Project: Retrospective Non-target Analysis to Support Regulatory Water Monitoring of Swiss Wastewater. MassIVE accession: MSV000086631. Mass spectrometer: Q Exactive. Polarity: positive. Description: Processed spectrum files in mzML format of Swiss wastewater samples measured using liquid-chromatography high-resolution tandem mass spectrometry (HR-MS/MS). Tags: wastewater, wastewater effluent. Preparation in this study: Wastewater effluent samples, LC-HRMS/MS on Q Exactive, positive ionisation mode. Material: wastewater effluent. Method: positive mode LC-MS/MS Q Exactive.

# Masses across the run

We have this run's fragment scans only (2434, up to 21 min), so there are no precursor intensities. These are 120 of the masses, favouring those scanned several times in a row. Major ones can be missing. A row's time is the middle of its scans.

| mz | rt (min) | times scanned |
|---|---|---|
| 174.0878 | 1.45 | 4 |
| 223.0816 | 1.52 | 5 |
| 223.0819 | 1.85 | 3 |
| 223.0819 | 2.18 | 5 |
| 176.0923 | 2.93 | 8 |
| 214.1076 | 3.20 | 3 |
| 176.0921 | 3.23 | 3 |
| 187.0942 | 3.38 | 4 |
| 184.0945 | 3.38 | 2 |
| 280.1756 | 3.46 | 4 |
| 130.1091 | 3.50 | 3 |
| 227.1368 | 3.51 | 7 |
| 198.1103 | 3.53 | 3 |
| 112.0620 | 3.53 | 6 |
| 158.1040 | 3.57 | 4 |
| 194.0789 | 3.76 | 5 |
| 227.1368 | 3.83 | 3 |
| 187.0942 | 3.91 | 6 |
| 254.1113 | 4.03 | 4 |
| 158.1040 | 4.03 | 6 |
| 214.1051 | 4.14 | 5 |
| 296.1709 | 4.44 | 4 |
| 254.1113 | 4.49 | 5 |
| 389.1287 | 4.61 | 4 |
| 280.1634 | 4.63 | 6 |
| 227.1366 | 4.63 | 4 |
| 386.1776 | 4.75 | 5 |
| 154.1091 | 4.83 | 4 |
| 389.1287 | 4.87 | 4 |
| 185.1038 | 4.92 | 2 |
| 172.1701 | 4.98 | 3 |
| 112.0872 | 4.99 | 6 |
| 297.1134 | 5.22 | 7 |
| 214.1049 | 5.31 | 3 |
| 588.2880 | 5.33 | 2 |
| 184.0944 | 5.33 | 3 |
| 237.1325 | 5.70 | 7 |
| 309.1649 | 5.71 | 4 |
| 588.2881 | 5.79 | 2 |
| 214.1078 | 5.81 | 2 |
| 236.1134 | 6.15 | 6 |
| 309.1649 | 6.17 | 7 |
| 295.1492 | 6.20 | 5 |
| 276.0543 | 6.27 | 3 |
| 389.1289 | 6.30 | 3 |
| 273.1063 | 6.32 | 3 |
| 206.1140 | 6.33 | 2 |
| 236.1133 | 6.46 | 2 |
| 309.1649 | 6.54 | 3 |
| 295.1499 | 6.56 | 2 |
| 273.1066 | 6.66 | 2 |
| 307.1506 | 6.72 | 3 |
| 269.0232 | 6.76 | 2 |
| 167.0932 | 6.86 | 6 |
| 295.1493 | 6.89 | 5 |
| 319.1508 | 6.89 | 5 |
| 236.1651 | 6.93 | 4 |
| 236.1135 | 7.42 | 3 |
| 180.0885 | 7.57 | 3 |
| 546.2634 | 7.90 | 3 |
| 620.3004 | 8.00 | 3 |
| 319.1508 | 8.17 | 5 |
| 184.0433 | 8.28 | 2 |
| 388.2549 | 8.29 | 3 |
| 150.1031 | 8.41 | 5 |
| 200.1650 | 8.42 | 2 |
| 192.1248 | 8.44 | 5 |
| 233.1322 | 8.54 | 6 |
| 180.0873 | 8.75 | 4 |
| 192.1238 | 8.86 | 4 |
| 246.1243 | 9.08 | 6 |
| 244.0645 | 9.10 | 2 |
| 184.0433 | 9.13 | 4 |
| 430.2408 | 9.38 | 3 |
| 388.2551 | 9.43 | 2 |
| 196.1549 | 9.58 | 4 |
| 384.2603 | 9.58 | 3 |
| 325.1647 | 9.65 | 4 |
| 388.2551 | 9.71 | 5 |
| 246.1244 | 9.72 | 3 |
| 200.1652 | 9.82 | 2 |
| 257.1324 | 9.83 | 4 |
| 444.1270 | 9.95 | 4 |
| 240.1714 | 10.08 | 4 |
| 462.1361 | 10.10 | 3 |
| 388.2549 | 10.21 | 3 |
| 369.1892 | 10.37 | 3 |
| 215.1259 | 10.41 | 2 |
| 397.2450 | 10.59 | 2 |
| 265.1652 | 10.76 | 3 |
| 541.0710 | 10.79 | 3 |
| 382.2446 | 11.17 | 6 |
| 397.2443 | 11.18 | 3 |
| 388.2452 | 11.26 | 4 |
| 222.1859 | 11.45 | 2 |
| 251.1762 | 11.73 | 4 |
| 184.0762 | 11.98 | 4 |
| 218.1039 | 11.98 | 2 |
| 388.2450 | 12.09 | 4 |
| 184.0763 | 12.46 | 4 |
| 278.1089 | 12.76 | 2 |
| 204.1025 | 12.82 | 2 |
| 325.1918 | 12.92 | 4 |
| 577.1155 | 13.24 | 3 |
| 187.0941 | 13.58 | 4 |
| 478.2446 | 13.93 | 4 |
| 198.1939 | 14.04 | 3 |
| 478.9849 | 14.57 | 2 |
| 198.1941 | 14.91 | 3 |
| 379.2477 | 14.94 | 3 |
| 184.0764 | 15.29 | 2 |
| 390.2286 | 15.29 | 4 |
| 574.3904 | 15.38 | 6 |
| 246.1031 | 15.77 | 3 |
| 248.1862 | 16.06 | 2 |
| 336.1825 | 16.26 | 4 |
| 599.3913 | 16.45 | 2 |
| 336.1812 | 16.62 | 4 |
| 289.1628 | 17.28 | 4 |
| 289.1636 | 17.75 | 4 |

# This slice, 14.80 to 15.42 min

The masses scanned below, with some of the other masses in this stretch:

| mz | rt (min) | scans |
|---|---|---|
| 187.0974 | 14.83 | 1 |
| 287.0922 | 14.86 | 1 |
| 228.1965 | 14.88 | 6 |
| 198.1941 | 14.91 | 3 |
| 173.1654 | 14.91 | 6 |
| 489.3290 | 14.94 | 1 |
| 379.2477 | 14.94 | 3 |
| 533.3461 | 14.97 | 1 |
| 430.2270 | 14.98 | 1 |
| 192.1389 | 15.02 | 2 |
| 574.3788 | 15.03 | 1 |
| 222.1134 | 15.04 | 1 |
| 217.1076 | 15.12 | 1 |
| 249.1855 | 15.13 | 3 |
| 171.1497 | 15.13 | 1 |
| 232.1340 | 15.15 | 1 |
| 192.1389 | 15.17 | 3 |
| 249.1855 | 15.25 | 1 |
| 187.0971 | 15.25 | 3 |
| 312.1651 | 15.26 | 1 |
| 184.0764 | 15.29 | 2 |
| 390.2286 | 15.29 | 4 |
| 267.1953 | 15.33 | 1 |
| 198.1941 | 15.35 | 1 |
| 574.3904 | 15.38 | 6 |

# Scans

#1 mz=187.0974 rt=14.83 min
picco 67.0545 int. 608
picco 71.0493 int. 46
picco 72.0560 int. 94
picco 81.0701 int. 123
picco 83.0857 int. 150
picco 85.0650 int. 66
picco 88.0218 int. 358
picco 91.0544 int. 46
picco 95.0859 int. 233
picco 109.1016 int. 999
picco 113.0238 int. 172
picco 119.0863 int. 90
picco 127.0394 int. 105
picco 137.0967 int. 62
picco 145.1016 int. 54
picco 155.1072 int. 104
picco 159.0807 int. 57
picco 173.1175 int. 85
Ion C9H15O4+, likely [M+H]+ of C9H14O4; structure open. (p = 0.87).
Peak assignments: 67.0545 C5H7+ (loss of C4H8O4); 71.0493 C4H7O+ (loss of C5H8O3); 81.0701 C6H9+ (loss of C3H6O4); 83.0857 C6H11+ (loss of C3H4O4); 85.0650 C5H9O+ (loss of C4H6O3); 91.0544 C7H7+; 95.0859 C7H11+ (loss of C2H4O4); 109.1016 C8H13+ (loss of CH2O4); 113.0238 C5H5O3+ (loss of C4H10O); 127.0394 C6H7O3+ (loss of C3H8O)

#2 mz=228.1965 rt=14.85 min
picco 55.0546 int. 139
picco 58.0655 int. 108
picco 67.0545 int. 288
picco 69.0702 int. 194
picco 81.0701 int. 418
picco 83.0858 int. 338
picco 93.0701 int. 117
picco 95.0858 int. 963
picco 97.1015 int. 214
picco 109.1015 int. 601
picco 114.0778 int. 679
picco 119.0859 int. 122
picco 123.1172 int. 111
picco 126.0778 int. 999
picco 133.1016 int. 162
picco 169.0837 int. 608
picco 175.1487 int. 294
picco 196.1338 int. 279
Composition C13H26NO2+; not identified further. This scan alone may not settle the call. (p = 0.98).
Peak assignments: 55.0546 C4H7+ (loss of C9H19NO2); 67.0545 C5H7+ (loss of C8H19NO2); 69.0702 C5H9+ (loss of C8H17NO2); 81.0701 C6H9+ (loss of C7H17NO2); 83.0858 C6H11+ (loss of C7H15NO2); 93.0701 C7H9+; 95.0858 C7H11+ (loss of C6H15NO2); 97.1015 C7H13+ (loss of C6H13NO2); 109.1015 C8H13+ (loss of C5H13NO2); 119.0859 C9H11+; 123.1172 C9H15+ (loss of C4H11NO2); 133.1016 C10H13+; 175.1487 C13H19+ (loss of 2 H2O + NH3)

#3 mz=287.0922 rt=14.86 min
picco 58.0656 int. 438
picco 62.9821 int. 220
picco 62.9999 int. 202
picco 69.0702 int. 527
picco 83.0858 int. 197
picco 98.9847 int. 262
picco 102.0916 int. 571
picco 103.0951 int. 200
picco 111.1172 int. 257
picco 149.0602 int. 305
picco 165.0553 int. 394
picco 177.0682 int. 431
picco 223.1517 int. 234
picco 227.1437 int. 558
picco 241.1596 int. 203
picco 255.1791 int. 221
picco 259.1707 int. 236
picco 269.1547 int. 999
Low-mass fragments fit 102.0916 C5H12NO+, 83.0858 C6H11+, 69.0702 C5H9+, 58.0656 C3H8N+.

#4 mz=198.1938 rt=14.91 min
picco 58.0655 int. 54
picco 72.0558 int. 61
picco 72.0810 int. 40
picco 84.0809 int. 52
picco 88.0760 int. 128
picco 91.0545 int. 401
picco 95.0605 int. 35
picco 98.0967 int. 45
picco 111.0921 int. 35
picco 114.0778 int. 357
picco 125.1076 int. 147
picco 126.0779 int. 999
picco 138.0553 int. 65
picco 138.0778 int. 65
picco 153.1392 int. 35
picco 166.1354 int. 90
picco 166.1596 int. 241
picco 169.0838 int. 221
Unknown.

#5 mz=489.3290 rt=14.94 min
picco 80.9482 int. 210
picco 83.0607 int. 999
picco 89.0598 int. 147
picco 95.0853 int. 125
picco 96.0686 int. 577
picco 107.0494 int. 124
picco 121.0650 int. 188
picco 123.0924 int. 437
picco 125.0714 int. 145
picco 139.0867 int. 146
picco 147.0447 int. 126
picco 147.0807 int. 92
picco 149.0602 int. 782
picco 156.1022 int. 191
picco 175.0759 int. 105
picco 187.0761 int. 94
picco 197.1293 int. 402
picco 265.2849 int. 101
Low-mass fragments fit 156.1022 C8H14NO2+, 139.0867 C7H11N2O+, 125.0714 C6H9N2O+, 123.0924 C7H11N2+, 121.0650 C8H9O+, 107.0494 C7H7O+, 89.0598 C4H9O2+, 83.0607 C4H7N2+.

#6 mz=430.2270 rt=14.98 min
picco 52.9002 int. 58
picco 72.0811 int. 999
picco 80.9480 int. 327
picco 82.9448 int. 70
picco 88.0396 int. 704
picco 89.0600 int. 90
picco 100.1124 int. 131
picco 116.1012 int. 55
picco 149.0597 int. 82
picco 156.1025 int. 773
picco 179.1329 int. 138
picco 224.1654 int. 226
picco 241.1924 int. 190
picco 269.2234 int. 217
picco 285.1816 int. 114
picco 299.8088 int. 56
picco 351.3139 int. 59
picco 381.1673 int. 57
Low-mass fragments fit 156.1025 C8H14NO2+, 100.1124 C6H14N+, 89.0600 C4H9O2+, 88.0396 C3H6NO2+, 72.0811 C4H10N+.

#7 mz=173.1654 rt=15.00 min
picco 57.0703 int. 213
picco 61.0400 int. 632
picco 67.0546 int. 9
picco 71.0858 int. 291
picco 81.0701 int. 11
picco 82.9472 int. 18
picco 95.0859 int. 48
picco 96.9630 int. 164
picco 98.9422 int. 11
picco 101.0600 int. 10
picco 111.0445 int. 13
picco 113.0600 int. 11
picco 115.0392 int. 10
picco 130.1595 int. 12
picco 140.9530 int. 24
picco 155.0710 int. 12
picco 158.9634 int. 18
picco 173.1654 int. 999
Ion C9H21N2O+, likely [M+H]+ of C9H20N2O; structure open. (p = 0.93).
Peak assignments: 57.0703 C4H9+ (loss of C5H12N2O); 71.0858 C5H11+ (loss of C4H10N2O); 95.0859 C7H11+; 173.1654 precursor

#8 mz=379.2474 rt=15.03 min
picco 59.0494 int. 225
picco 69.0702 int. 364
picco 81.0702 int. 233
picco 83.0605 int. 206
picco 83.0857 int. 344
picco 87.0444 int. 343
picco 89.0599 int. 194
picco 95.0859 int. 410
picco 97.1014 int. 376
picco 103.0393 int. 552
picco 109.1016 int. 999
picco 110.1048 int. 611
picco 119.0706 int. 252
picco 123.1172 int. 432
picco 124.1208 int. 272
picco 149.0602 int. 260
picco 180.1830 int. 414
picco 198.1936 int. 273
Low-mass fragments fit 123.1172 C9H15+, 119.0706 C5H11O3+, 109.1016 C8H13+, 103.0393 C4H7O3+, 97.1014 C7H13+, 95.0859 C7H11+, 89.0599 C4H9O2+, 87.0444 C4H7O2+, 83.0857 C6H11+, 83.0605 C4H7N2+, 81.0702 C6H9+, 69.0702 C5H9+, 59.0494 C3H7O+. Commonly read as 89.0599 (polyethylene glycol unit), though other structures fit.

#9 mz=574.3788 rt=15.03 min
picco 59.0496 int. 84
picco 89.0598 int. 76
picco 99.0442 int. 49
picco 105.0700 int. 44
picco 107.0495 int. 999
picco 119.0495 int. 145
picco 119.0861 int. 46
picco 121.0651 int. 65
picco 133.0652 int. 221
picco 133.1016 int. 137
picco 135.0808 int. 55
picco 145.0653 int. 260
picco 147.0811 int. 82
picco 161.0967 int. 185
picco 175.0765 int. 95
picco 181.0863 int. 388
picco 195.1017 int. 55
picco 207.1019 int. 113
Formula candidates: C30H56NO7S+, score 0.14. Low-mass fragments fit 135.0808 C9H11O+, 133.1016 C10H13+, 121.0651 C8H9O+, 107.0495 C7H7O+, 89.0598 C4H9O2+, 59.0496 C3H7O+.

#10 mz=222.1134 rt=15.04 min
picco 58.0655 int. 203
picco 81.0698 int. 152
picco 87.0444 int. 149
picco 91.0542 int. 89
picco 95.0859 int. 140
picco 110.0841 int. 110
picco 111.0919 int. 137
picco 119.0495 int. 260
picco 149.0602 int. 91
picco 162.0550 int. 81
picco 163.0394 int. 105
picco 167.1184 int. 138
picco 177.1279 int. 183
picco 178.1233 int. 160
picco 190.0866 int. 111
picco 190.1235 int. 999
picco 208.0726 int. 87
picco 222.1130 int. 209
Best ion formula, uncertain: C12H16NO3+.

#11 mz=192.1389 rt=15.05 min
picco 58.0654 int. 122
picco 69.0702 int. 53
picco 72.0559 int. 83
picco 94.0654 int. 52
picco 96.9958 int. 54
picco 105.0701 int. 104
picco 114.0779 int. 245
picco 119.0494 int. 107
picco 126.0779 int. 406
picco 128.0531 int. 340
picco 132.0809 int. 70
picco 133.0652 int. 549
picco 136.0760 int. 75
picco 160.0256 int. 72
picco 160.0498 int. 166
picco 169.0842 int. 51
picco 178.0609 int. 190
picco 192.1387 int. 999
Best ion formula, uncertain: C12H18NO+.

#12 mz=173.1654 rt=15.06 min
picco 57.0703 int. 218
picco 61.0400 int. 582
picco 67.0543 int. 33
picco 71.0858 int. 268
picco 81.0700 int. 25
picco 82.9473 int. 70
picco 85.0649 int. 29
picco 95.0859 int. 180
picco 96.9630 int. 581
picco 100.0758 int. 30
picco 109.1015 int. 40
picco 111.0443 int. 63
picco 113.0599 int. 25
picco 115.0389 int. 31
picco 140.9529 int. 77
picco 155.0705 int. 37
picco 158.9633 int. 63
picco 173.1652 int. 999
Ion C9H21N2O+, likely [M+H]+ of C9H20N2O; structure open. (p = 0.95).
Peak assignments: 57.0703 C4H9+ (loss of C5H12N2O); 67.0543 C5H7+; 71.0858 C5H11+ (loss of C4H10N2O); 81.0700 C6H9+; 85.0649 C5H9O+ (loss of C4H12N2); 95.0859 C7H11+; 100.0758 C5H10NO+ (loss of C4H11N); 109.1015 C8H13+; 173.1652 precursor

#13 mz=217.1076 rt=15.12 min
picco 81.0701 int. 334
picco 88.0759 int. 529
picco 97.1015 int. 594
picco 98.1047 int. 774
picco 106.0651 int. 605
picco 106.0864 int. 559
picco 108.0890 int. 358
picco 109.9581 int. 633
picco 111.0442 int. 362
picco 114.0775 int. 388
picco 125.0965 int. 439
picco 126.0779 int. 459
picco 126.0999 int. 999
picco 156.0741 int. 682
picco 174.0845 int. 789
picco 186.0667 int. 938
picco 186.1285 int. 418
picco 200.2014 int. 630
Low-mass fragments fit 125.0965 C8H13O+, 111.0442 C6H7O2+, 106.0864 C4H12NO2+, 106.0651 C7H8N+, 97.1015 C7H13+, 88.0759 C4H10NO+, 81.0701 C6H9+.

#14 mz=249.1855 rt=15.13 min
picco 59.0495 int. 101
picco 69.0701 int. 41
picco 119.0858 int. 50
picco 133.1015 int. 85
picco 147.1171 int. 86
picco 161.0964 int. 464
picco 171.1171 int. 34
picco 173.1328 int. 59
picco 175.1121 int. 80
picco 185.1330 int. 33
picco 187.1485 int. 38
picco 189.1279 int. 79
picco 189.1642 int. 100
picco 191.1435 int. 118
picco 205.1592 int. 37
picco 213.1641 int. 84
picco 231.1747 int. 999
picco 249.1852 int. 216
Ion C16H25O2+, likely [M+H]+ of C16H24O2; structure open. (p = 0.96).
Peak assignments: 59.0495 C3H7O+ (loss of C13H18O); 69.0701 C5H9+ (loss of C11H16O2); 119.0858 C9H11+ (loss of C7H14O2); 133.1015 C10H13+ (loss of C6H12O2); 147.1171 C11H15+ (loss of C5H10O2); 161.0964 C11H13O+ (loss of C5H12O); 173.1328 C13H17+ (loss of C3H8O2); 175.1121 C12H15O+ (loss of C4H10O); 189.1279 C13H17O+ (loss of C3H8O); 189.1642 C14H21+ (loss of C2H4O2); 191.1435 C13H19O+ (loss of C3H6O); 213.1641 C16H21+ (loss of 2 H2O); 231.1747 C16H23O+ (loss of H2O); 249.1852 precursor
Ranked candidates for C16H24O2 [M+H]+: CC1=C2CC3CC(CO)C(C)C2(CC1=O)C3(C)C: 13%; CCCC1CCC2=C(CCC3(C)C2=CCC3O)O1: 8%; CC1(C)CCCC2(C)C1=CC(=O)C1(C)OCCC21: 4%; something else: 75%

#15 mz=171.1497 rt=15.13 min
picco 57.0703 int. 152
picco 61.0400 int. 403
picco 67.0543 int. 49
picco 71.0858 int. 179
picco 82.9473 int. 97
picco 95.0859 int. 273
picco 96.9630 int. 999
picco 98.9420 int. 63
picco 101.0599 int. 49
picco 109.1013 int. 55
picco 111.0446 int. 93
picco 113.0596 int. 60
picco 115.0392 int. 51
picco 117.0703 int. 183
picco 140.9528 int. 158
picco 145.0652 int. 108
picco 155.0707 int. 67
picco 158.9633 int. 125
Composition C9H19N2O+; not identified further. This scan alone may not settle the call. Some main peaks are unassigned, so the spectrum may be mixed.

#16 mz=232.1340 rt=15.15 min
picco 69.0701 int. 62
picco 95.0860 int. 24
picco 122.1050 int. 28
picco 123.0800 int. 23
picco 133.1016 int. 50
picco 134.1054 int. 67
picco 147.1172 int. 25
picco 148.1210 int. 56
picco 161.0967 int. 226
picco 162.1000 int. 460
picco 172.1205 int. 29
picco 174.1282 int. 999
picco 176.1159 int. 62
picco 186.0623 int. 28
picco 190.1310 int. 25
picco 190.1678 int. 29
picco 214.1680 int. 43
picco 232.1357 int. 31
Low-mass fragments fit 174.1282 C12H16N+, 133.1016 C10H13+, 69.0701 C5H9+.

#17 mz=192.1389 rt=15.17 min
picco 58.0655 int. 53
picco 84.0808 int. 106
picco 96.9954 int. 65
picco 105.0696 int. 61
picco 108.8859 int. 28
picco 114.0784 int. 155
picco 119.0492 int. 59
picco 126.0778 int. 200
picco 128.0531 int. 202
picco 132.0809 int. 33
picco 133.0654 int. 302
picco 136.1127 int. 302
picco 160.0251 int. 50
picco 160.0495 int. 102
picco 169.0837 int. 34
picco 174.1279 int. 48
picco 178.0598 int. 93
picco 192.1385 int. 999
Composition C12H18NO+; not identified further. (p = 0.97).
Peak assignments: 58.0655 C3H8N+ (loss of C9H10O); 84.0808 C5H10N+ (loss of C7H8O); 105.0696 C8H9+ (loss of C4H9NO); 119.0492 C8H7O+ (loss of C4H11N); 132.0809 C9H10N+ (loss of C3H8O); 133.0654 C9H9O+ (loss of C3H9N); 136.1127 C9H14N+ (loss of C3H4O); 174.1279 C12H16N+ (loss of H2O); 192.1385 precursor

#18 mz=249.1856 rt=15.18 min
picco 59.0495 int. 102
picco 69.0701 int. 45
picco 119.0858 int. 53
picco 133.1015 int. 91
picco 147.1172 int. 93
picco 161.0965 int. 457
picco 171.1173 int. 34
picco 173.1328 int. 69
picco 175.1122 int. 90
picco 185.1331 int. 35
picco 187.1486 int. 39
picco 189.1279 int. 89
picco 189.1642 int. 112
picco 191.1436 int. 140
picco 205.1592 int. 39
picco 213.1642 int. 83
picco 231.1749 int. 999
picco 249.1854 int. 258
Ion C16H25O2+, likely [M+H]+ of C16H24O2; structure open. (p = 0.96).
Peak assignments: 59.0495 C3H7O+ (loss of C13H18O); 69.0701 C5H9+ (loss of C11H16O2); 119.0858 C9H11+ (loss of C7H14O2); 133.1015 C10H13+ (loss of C6H12O2); 147.1172 C11H15+ (loss of C5H10O2); 161.0965 C11H13O+ (loss of C5H12O); 173.1328 C13H17+ (loss of C3H8O2); 175.1122 C12H15O+ (loss of C4H10O); 189.1279 C13H17O+ (loss of C3H8O); 189.1642 C14H21+ (loss of C2H4O2); 191.1436 C13H19O+ (loss of C3H6O); 213.1642 C16H21+ (loss of 2 H2O); 231.1749 C16H23O+ (loss of H2O); 249.1854 precursor
Ranked candidates for C16H24O2 [M+H]+: CC1=C2CC3CC(CO)C(C)C2(CC1=O)C3(C)C: 13%; CCCC1CCC2=C(CCC3(C)C2=CCC3O)O1: 8%; CC1(C)CCCC2(C)C1=CC(=O)C1(C)OCCC21: 4%; something else: 75%

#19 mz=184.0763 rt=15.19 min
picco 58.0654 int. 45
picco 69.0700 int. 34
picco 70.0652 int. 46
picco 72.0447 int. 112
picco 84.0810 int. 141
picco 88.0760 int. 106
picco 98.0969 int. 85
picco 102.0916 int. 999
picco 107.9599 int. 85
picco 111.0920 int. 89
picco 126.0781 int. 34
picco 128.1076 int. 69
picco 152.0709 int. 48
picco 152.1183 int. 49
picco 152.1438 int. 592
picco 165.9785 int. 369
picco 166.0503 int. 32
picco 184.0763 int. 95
Low-mass fragments fit 111.0920 C6H11N2+, 88.0760 C4H10NO+.

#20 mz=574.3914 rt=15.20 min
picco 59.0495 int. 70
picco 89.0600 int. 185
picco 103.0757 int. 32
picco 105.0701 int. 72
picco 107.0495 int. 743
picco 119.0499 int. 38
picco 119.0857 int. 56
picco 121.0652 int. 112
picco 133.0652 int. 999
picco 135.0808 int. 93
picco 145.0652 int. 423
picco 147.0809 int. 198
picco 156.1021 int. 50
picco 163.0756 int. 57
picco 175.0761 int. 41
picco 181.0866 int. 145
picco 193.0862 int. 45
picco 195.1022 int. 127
Best ion formula, uncertain: C37H52NO4+. (p = 0.56).
Peak assignments: 59.0495 C3H7O+; 105.0701 C8H9+; 107.0495 C7H7O+; 119.0857 C9H11+; 121.0652 C8H9O+; 133.0652 C9H9O+; 135.0808 C9H11O+; 145.0652 C10H9O+; 147.0809 C10H11O+; 156.1021 C8H14NO2+; 163.0756 C10H11O2+; 175.0761 C11H11O2+; 181.0866 C10H13O3+; 193.0862 C11H13O3+; 195.1022 C11H15O3+

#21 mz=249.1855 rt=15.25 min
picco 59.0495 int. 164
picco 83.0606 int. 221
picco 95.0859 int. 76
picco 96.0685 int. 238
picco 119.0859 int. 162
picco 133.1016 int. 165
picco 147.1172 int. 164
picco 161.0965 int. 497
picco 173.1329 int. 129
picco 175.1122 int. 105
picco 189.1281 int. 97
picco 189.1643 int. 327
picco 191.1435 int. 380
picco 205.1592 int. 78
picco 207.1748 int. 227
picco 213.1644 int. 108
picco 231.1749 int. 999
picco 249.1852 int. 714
Ion C16H25O2+, likely [M+H]+ of C16H24O2; structure open. (p = 0.77).
Peak assignments: 59.0495 C3H7O+ (loss of C13H18O); 95.0859 C7H11+ (loss of C9H14O2); 119.0859 C9H11+ (loss of C7H14O2); 133.1016 C10H13+ (loss of C6H12O2); 147.1172 C11H15+ (loss of C5H10O2); 161.0965 C11H13O+ (loss of C5H12O); 173.1329 C13H17+ (loss of C3H8O2); 175.1122 C12H15O+ (loss of C4H10O); 189.1281 C13H17O+ (loss of C3H8O); 189.1643 C14H21+ (loss of C2H4O2); 191.1435 C13H19O+ (loss of C3H6O); 205.1592 C14H21O+ (loss of C2H4O); 207.1748 C14H23O+ (loss of C2H2O); 213.1644 C16H21+ (loss of 2 H2O); 231.1749 C16H23O+ (loss of H2O); 249.1852 precursor

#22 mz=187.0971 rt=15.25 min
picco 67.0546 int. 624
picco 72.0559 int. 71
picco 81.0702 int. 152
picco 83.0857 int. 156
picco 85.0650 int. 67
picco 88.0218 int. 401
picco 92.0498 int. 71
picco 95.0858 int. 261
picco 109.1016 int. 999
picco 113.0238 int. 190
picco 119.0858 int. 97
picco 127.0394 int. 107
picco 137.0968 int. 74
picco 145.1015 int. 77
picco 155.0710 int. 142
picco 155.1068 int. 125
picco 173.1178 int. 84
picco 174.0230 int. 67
Ion C9H15O4+, likely [M+H]+ of C9H14O4; structure open. (p = 0.88).
Peak assignments: 67.0546 C5H7+ (loss of C4H8O4); 81.0702 C6H9+ (loss of C3H6O4); 83.0857 C6H11+ (loss of C3H4O4); 85.0650 C5H9O+ (loss of C4H6O3); 95.0858 C7H11+ (loss of C2H4O4); 109.1016 C8H13+ (loss of CH2O4); 113.0238 C5H5O3+ (loss of C4H10O); 127.0394 C6H7O3+ (loss of C3H8O); 155.0710 C8H11O3+ (loss of CH4O)

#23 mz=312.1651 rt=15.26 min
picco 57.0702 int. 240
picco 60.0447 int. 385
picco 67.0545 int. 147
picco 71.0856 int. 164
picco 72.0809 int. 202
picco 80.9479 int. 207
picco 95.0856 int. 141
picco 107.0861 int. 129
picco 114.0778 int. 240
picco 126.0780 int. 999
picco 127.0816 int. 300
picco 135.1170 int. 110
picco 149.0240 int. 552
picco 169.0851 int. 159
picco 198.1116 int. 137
Low-mass fragments fit 107.0861 C8H11+, 95.0856 C7H11+, 72.0809 C4H10N+, 71.0856 C5H11+, 67.0545 C5H7+, 60.0447 C2H6NO+, 57.0702 C4H9+.

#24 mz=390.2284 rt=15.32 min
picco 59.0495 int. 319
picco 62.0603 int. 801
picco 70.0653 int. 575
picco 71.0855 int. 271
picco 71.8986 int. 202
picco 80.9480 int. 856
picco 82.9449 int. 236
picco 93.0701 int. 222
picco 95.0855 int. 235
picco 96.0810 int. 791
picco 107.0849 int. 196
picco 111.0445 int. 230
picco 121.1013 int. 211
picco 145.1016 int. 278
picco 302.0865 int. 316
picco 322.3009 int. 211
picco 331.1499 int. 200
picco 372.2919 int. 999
Low-mass fragments fit 145.1016 C11H13+, 121.1013 C9H13+, 111.0445 C6H7O2+, 96.0810 C6H10N+, 95.0855 C7H11+, 93.0701 C7H9+, 71.0855 C5H11+, 70.0653 C4H8N+, 62.0603 C2H8NO+, 59.0495 C3H7O+. Commonly read as 70.0653 (proline immonium), though other structures fit.

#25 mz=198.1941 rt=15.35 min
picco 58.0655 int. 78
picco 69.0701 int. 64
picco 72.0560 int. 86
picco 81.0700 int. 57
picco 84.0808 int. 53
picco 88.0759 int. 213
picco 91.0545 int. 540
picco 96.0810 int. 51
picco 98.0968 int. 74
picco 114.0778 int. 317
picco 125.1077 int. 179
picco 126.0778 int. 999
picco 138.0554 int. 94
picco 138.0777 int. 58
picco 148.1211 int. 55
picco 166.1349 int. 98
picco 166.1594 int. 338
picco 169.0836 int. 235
Unassigned.

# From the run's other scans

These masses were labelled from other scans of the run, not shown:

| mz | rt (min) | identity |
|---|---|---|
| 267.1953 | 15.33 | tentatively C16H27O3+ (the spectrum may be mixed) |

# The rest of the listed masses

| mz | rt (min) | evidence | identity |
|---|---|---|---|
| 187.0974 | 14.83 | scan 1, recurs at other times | probably C9H14O4 [M+H]+ (perhaps background, or a peak's tail) |
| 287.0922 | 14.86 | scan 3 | not assigned |
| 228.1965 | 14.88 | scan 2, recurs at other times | probably C13H26NO2+ (perhaps background, or a peak's tail) |
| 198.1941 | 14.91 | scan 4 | not assigned |
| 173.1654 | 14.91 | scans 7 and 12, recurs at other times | probably C9H20N2O [M+H]+ (perhaps background, or a peak's tail) |
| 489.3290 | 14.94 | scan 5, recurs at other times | not assigned (perhaps background, or a peak's tail) |
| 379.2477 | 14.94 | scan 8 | not assigned |
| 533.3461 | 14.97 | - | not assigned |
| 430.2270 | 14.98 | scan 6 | not assigned |
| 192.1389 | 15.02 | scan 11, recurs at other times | tentatively C12H18NO+ (perhaps background, or a peak's tail) |
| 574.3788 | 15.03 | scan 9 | not assigned |
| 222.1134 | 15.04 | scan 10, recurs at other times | tentatively C12H16NO3+ (perhaps background, or a peak's tail) |
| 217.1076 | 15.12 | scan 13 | not assigned |
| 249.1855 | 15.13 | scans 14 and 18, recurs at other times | probably C16H24O2 [M+H]+ (perhaps background, or a peak's tail) |
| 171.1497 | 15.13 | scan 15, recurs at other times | probably C9H19N2O+ (the spectrum may be mixed) (perhaps background, or a peak's tail) |
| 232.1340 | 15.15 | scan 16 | not assigned |
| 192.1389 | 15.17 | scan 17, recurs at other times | C12H18NO+ (perhaps background, or a peak's tail) |
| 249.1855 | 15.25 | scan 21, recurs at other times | probably C16H24O2 [M+H]+ (perhaps background, or a peak's tail) |
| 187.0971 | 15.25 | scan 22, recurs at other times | probably C9H14O4 [M+H]+ (perhaps background, or a peak's tail) |
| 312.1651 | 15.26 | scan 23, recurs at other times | not assigned (perhaps background, or a peak's tail) |
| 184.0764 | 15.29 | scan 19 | not assigned |
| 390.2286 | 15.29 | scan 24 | not assigned |
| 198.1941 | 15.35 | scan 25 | not assigned |
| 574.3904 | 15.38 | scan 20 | tentatively C37H52NO4+ |